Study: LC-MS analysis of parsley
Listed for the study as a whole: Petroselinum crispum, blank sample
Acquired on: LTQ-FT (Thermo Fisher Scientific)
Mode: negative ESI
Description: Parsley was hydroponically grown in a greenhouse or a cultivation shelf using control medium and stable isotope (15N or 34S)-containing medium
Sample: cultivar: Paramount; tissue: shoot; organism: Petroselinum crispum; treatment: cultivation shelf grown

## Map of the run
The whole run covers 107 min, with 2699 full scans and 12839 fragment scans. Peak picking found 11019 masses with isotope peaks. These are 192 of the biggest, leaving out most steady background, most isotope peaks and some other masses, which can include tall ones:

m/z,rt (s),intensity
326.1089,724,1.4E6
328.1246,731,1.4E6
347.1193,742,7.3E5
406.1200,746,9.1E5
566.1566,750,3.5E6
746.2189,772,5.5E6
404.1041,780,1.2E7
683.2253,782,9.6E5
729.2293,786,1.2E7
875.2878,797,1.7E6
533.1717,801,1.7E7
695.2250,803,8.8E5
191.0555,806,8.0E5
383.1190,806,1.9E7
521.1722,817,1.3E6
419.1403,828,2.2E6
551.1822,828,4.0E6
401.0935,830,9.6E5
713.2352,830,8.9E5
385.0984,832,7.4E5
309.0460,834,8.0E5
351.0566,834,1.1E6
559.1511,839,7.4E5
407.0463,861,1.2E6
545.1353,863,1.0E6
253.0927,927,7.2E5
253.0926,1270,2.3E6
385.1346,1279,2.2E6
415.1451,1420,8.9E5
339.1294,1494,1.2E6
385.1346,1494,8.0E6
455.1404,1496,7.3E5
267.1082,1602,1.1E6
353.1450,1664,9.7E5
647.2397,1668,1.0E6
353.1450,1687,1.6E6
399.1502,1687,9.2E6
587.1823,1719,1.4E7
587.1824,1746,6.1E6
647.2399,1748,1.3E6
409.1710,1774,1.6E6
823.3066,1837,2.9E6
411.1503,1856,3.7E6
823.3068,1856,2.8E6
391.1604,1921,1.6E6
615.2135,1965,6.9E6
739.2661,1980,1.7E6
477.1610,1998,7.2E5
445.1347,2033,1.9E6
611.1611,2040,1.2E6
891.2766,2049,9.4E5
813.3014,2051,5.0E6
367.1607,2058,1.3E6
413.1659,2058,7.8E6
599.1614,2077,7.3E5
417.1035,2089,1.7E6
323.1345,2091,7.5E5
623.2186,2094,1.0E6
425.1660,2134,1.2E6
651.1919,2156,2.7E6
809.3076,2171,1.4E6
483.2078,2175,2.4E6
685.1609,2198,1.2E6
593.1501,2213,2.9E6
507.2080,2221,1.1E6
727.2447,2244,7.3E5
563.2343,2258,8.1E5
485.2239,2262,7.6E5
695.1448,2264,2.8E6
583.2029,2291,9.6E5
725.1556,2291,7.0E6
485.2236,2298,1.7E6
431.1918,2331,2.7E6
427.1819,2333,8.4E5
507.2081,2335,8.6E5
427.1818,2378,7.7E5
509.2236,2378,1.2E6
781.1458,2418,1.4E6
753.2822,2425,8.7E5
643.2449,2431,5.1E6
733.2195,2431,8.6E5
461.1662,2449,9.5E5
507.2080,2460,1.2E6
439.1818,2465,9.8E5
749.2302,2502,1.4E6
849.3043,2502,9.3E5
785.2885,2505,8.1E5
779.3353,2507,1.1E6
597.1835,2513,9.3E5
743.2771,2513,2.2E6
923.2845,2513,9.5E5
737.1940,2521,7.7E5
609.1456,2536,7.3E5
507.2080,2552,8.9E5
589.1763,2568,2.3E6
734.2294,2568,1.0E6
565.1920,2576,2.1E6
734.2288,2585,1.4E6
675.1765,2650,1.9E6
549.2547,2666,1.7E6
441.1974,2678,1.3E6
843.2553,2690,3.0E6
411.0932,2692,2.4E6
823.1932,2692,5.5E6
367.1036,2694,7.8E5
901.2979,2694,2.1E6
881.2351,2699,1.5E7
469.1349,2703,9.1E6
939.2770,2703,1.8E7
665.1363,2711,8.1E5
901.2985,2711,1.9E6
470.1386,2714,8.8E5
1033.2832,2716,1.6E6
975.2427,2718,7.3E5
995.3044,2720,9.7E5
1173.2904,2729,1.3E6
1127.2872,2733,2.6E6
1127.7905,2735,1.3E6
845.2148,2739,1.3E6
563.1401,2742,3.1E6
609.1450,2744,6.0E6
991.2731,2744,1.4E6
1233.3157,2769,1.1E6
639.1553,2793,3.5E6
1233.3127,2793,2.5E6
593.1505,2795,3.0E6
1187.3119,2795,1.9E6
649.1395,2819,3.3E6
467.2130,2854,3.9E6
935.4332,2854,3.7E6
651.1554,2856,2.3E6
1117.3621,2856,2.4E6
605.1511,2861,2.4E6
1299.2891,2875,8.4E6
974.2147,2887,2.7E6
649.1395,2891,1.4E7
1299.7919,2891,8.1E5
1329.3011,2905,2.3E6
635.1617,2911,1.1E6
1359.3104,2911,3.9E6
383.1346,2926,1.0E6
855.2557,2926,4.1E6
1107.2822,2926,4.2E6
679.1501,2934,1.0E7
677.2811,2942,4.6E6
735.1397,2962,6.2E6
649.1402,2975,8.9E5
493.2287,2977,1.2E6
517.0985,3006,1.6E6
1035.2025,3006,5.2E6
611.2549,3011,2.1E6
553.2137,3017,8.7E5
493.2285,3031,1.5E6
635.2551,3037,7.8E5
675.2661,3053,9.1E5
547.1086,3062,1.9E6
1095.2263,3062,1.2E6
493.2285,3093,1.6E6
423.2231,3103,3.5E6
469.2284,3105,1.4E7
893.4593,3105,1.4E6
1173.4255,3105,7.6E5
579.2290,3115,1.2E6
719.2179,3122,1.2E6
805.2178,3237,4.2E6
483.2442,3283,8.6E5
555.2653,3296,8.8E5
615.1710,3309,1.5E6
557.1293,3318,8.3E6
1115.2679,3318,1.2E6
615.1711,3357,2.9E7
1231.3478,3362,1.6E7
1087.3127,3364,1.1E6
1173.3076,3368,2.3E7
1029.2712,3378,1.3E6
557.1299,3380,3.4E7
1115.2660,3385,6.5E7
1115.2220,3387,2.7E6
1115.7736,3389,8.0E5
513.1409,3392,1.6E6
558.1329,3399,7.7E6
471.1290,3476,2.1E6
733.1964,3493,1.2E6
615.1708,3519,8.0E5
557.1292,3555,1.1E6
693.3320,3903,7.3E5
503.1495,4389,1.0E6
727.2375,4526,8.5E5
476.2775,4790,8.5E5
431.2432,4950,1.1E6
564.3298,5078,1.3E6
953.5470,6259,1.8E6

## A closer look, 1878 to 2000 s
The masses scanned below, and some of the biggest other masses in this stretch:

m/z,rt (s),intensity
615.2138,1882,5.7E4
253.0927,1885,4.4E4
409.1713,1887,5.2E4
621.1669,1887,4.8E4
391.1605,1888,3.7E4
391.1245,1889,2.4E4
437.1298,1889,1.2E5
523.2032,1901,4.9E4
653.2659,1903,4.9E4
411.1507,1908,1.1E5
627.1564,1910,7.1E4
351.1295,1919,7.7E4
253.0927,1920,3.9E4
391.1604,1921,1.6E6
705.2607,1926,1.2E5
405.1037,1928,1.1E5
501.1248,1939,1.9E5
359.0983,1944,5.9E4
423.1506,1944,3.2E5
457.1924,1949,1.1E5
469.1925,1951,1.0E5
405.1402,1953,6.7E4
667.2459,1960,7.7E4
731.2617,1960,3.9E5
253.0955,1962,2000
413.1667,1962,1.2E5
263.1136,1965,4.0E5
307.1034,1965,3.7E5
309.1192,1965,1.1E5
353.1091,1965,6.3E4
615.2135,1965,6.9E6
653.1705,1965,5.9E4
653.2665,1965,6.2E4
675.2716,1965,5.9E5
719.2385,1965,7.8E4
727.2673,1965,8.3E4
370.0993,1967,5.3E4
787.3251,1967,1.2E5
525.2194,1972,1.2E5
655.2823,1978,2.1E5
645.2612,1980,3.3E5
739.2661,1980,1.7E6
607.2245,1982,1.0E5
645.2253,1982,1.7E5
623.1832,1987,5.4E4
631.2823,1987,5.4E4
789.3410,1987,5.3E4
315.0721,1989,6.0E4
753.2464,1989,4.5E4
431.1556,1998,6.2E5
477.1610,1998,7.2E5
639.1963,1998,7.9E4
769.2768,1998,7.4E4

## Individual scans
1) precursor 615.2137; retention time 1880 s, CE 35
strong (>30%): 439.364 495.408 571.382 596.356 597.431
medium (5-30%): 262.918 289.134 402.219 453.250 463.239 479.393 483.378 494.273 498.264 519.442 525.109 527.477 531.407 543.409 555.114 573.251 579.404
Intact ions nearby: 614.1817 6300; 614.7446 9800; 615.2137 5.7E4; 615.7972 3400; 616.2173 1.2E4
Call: Tentative composition C24H39O18-. Some main peaks are unassigned, so the spectrum may be mixed.

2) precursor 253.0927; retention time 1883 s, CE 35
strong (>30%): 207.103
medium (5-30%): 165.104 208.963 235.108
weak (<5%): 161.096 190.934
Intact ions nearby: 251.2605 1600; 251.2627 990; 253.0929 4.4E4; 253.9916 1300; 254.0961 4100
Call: Tentative composition C9H17O8-. Some main peaks are unassigned, so the spectrum may be mixed.

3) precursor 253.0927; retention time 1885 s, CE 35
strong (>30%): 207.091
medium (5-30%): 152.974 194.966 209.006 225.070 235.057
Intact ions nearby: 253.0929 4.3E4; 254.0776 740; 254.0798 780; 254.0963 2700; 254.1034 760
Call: Tentative composition C9H17O8-.

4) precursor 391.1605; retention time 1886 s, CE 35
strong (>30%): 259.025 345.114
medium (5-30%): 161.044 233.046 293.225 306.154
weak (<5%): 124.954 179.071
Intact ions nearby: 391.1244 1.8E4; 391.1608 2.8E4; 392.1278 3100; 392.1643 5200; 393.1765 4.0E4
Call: The ion is C17H27O10-. This scan alone may not settle the call. Some main peaks are unassigned, so the spectrum may be mixed.

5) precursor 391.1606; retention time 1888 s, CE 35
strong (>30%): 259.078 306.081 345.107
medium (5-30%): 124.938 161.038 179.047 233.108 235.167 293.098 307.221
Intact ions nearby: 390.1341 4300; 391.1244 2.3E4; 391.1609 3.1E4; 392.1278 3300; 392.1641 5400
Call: Tentative composition C17H27O10-. This scan alone may not settle the call. Some main peaks are unassigned, so the spectrum may be mixed.

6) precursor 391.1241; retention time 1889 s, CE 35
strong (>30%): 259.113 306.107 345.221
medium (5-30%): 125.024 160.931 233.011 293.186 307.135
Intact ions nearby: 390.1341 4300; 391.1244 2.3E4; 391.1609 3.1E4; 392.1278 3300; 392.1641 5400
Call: Tentative composition C16H23O11-. Another ion of the same compound would help confirm this. Some main peaks are unassigned, so the spectrum may be mixed. The spectrum may be mixed.

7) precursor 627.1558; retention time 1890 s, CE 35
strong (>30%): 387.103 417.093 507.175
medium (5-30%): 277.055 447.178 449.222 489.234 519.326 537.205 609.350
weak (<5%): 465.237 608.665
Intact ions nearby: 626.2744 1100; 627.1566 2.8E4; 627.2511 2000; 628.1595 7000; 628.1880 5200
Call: Tentative composition C27H31O17-. This scan alone may not settle the call. Some main peaks are unassigned, so the spectrum may be mixed.

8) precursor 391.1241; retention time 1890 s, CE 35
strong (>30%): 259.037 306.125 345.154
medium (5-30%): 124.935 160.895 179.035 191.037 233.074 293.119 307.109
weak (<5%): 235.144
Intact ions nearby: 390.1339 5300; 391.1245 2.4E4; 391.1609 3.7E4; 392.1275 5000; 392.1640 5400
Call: Tentative composition C16H23O11-. Another ion of the same compound would help confirm this. Some main peaks are unassigned, so the spectrum may be mixed. The spectrum may be mixed.

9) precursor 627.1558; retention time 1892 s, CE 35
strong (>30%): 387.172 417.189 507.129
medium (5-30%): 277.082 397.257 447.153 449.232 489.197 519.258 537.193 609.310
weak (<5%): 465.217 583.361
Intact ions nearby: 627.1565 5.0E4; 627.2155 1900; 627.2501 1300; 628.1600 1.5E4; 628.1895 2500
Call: Tentative composition C27H31O17-. This scan alone may not settle the call. Some main peaks are unassigned, so the spectrum may be mixed.

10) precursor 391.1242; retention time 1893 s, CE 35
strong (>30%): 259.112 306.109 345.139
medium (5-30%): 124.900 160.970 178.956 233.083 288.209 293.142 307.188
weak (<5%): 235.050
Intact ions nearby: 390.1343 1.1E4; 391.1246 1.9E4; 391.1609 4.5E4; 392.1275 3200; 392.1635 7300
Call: Tentative composition C16H23O11-. Another ion of the same compound would help confirm this. Some main peaks are unassigned, so the spectrum may be mixed. The spectrum may be mixed.

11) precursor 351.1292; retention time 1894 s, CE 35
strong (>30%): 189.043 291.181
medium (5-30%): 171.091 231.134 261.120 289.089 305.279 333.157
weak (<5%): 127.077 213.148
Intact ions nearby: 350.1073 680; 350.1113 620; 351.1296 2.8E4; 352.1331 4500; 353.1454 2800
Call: Tentative composition C14H23O10-. Another ion of the same compound would help confirm this. Some main peaks are unassigned, so the spectrum may be mixed.

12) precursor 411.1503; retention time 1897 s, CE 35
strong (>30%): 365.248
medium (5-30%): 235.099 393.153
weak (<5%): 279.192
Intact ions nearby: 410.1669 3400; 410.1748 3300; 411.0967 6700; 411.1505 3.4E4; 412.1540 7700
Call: The ion is C16H27O12-. This scan alone may not settle the call. Some main peaks are unassigned, so the spectrum may be mixed.

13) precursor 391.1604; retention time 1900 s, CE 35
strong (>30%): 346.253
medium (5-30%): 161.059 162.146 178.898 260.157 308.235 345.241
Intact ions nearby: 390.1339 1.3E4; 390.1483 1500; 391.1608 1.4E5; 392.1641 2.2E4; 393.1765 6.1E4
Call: Tentative composition C17H27O10-. This scan alone may not settle the call. Some main peaks are unassigned, so the spectrum may be mixed.

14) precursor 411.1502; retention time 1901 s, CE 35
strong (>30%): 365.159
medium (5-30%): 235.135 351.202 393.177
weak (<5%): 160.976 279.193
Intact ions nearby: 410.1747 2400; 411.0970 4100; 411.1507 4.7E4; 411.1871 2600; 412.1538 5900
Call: Tentative composition C16H27O12-. This scan alone may not settle the call. Some main peaks are unassigned, so the spectrum may be mixed.

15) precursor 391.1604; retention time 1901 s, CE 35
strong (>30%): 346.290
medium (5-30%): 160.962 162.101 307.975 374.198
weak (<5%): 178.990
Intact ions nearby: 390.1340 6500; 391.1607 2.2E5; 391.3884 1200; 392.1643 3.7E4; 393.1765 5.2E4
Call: Tentative composition C17H27O10-. This scan alone may not settle the call. Some main peaks are unassigned, so the spectrum may be mixed.

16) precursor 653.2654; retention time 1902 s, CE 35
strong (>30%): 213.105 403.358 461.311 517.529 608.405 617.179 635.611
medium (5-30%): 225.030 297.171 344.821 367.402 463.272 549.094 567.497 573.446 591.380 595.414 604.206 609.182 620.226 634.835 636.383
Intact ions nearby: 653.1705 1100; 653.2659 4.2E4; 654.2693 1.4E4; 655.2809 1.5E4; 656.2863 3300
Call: Tentative composition C28H45O17-. Some main peaks are unassigned, so the spectrum may be mixed.

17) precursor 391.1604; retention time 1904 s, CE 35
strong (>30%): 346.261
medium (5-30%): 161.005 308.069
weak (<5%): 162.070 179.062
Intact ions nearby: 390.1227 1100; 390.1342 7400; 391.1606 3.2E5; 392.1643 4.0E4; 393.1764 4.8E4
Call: Tentative composition C17H27O10-. This scan alone may not settle the call. Some main peaks are unassigned, so the spectrum may be mixed.

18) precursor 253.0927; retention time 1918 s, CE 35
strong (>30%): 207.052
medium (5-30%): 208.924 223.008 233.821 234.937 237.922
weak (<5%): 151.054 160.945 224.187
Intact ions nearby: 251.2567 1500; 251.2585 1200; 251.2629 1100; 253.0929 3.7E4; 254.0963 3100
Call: The ion is C9H17O8-. (p = 0.90).
Assigned peaks:
- 207.052 = C7H11O7- loss of C2H6O

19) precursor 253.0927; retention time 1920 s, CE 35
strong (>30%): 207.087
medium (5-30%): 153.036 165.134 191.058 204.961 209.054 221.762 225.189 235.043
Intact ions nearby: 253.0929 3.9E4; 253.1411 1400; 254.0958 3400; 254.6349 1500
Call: The ion is C9H17O8-. (p = 0.93).
Assigned peaks:
- 207.087 = C8H15O6- loss of CH2O2

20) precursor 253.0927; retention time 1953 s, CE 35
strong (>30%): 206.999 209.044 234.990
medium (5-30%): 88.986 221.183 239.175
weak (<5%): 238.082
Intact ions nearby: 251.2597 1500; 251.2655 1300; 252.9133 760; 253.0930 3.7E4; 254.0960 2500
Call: Tentative composition C9H17O8-. Some main peaks are unassigned, so the spectrum may be mixed.

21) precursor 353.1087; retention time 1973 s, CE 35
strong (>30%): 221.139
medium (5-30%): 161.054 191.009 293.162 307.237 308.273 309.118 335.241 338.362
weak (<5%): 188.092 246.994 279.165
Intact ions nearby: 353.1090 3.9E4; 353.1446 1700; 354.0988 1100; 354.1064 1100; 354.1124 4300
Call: Tentative formulas, best first: C13H21O11-, score 0.34. Losses from the precursor: CO2 to 309.118.

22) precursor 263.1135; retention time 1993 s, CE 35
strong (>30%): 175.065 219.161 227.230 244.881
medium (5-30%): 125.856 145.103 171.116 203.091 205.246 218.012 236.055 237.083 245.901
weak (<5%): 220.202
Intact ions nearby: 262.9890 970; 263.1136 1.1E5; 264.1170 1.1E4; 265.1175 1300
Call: Tentative composition C11H19O7-. This scan alone may not settle the call. Some main peaks are unassigned, so the spectrum may be mixed.

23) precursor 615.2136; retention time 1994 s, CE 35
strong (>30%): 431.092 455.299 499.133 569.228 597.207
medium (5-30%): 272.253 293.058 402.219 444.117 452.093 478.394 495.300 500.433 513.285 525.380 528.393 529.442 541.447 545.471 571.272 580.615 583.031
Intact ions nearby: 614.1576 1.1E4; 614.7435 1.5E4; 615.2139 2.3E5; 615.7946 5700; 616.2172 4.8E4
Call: Tentative composition C24H39O18-.

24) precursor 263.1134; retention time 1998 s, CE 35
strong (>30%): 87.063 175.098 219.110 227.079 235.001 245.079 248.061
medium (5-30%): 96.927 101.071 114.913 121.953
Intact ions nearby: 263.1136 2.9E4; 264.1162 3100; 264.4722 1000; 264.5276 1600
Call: Tentative composition C11H19O7-. Some main peaks are unassigned, so the spectrum may be mixed.

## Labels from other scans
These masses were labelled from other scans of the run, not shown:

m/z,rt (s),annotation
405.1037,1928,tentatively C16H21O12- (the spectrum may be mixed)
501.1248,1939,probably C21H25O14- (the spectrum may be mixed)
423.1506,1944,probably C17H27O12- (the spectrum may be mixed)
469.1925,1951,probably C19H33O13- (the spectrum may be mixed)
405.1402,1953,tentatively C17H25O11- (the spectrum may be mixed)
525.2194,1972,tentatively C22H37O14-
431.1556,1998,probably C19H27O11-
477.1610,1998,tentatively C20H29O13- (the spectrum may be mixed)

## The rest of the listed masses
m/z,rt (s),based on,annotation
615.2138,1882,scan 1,tentatively C24H39O18- (the spectrum may be mixed)
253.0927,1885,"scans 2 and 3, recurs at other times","tentatively C9H17O8- (the spectrum may be mixed) (perhaps background, or a peak's tail)"
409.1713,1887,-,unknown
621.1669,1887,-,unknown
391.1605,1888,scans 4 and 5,probably C17H27O10- (the spectrum may be mixed)
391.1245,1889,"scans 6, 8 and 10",tentatively C16H23O11- (the spectrum may be mixed)
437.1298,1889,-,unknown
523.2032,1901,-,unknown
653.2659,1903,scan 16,tentatively C28H45O17- (the spectrum may be mixed)
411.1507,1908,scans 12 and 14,probably C16H27O12- (the spectrum may be mixed)
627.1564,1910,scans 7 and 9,tentatively C27H31O17- (the spectrum may be mixed)
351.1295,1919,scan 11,tentatively C14H23O10- (the spectrum may be mixed)
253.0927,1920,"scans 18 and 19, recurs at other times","C9H17O8- (perhaps background, or a peak's tail)"
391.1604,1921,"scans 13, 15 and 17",tentatively C17H27O10- (the spectrum may be mixed)
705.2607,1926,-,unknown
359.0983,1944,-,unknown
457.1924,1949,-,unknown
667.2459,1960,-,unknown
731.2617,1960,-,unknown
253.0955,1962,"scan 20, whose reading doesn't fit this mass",unknown
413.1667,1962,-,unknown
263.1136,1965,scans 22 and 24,tentatively C11H19O7- (the spectrum may be mixed)
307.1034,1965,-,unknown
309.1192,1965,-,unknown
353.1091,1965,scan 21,unknown
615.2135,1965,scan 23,tentatively C24H39O18-
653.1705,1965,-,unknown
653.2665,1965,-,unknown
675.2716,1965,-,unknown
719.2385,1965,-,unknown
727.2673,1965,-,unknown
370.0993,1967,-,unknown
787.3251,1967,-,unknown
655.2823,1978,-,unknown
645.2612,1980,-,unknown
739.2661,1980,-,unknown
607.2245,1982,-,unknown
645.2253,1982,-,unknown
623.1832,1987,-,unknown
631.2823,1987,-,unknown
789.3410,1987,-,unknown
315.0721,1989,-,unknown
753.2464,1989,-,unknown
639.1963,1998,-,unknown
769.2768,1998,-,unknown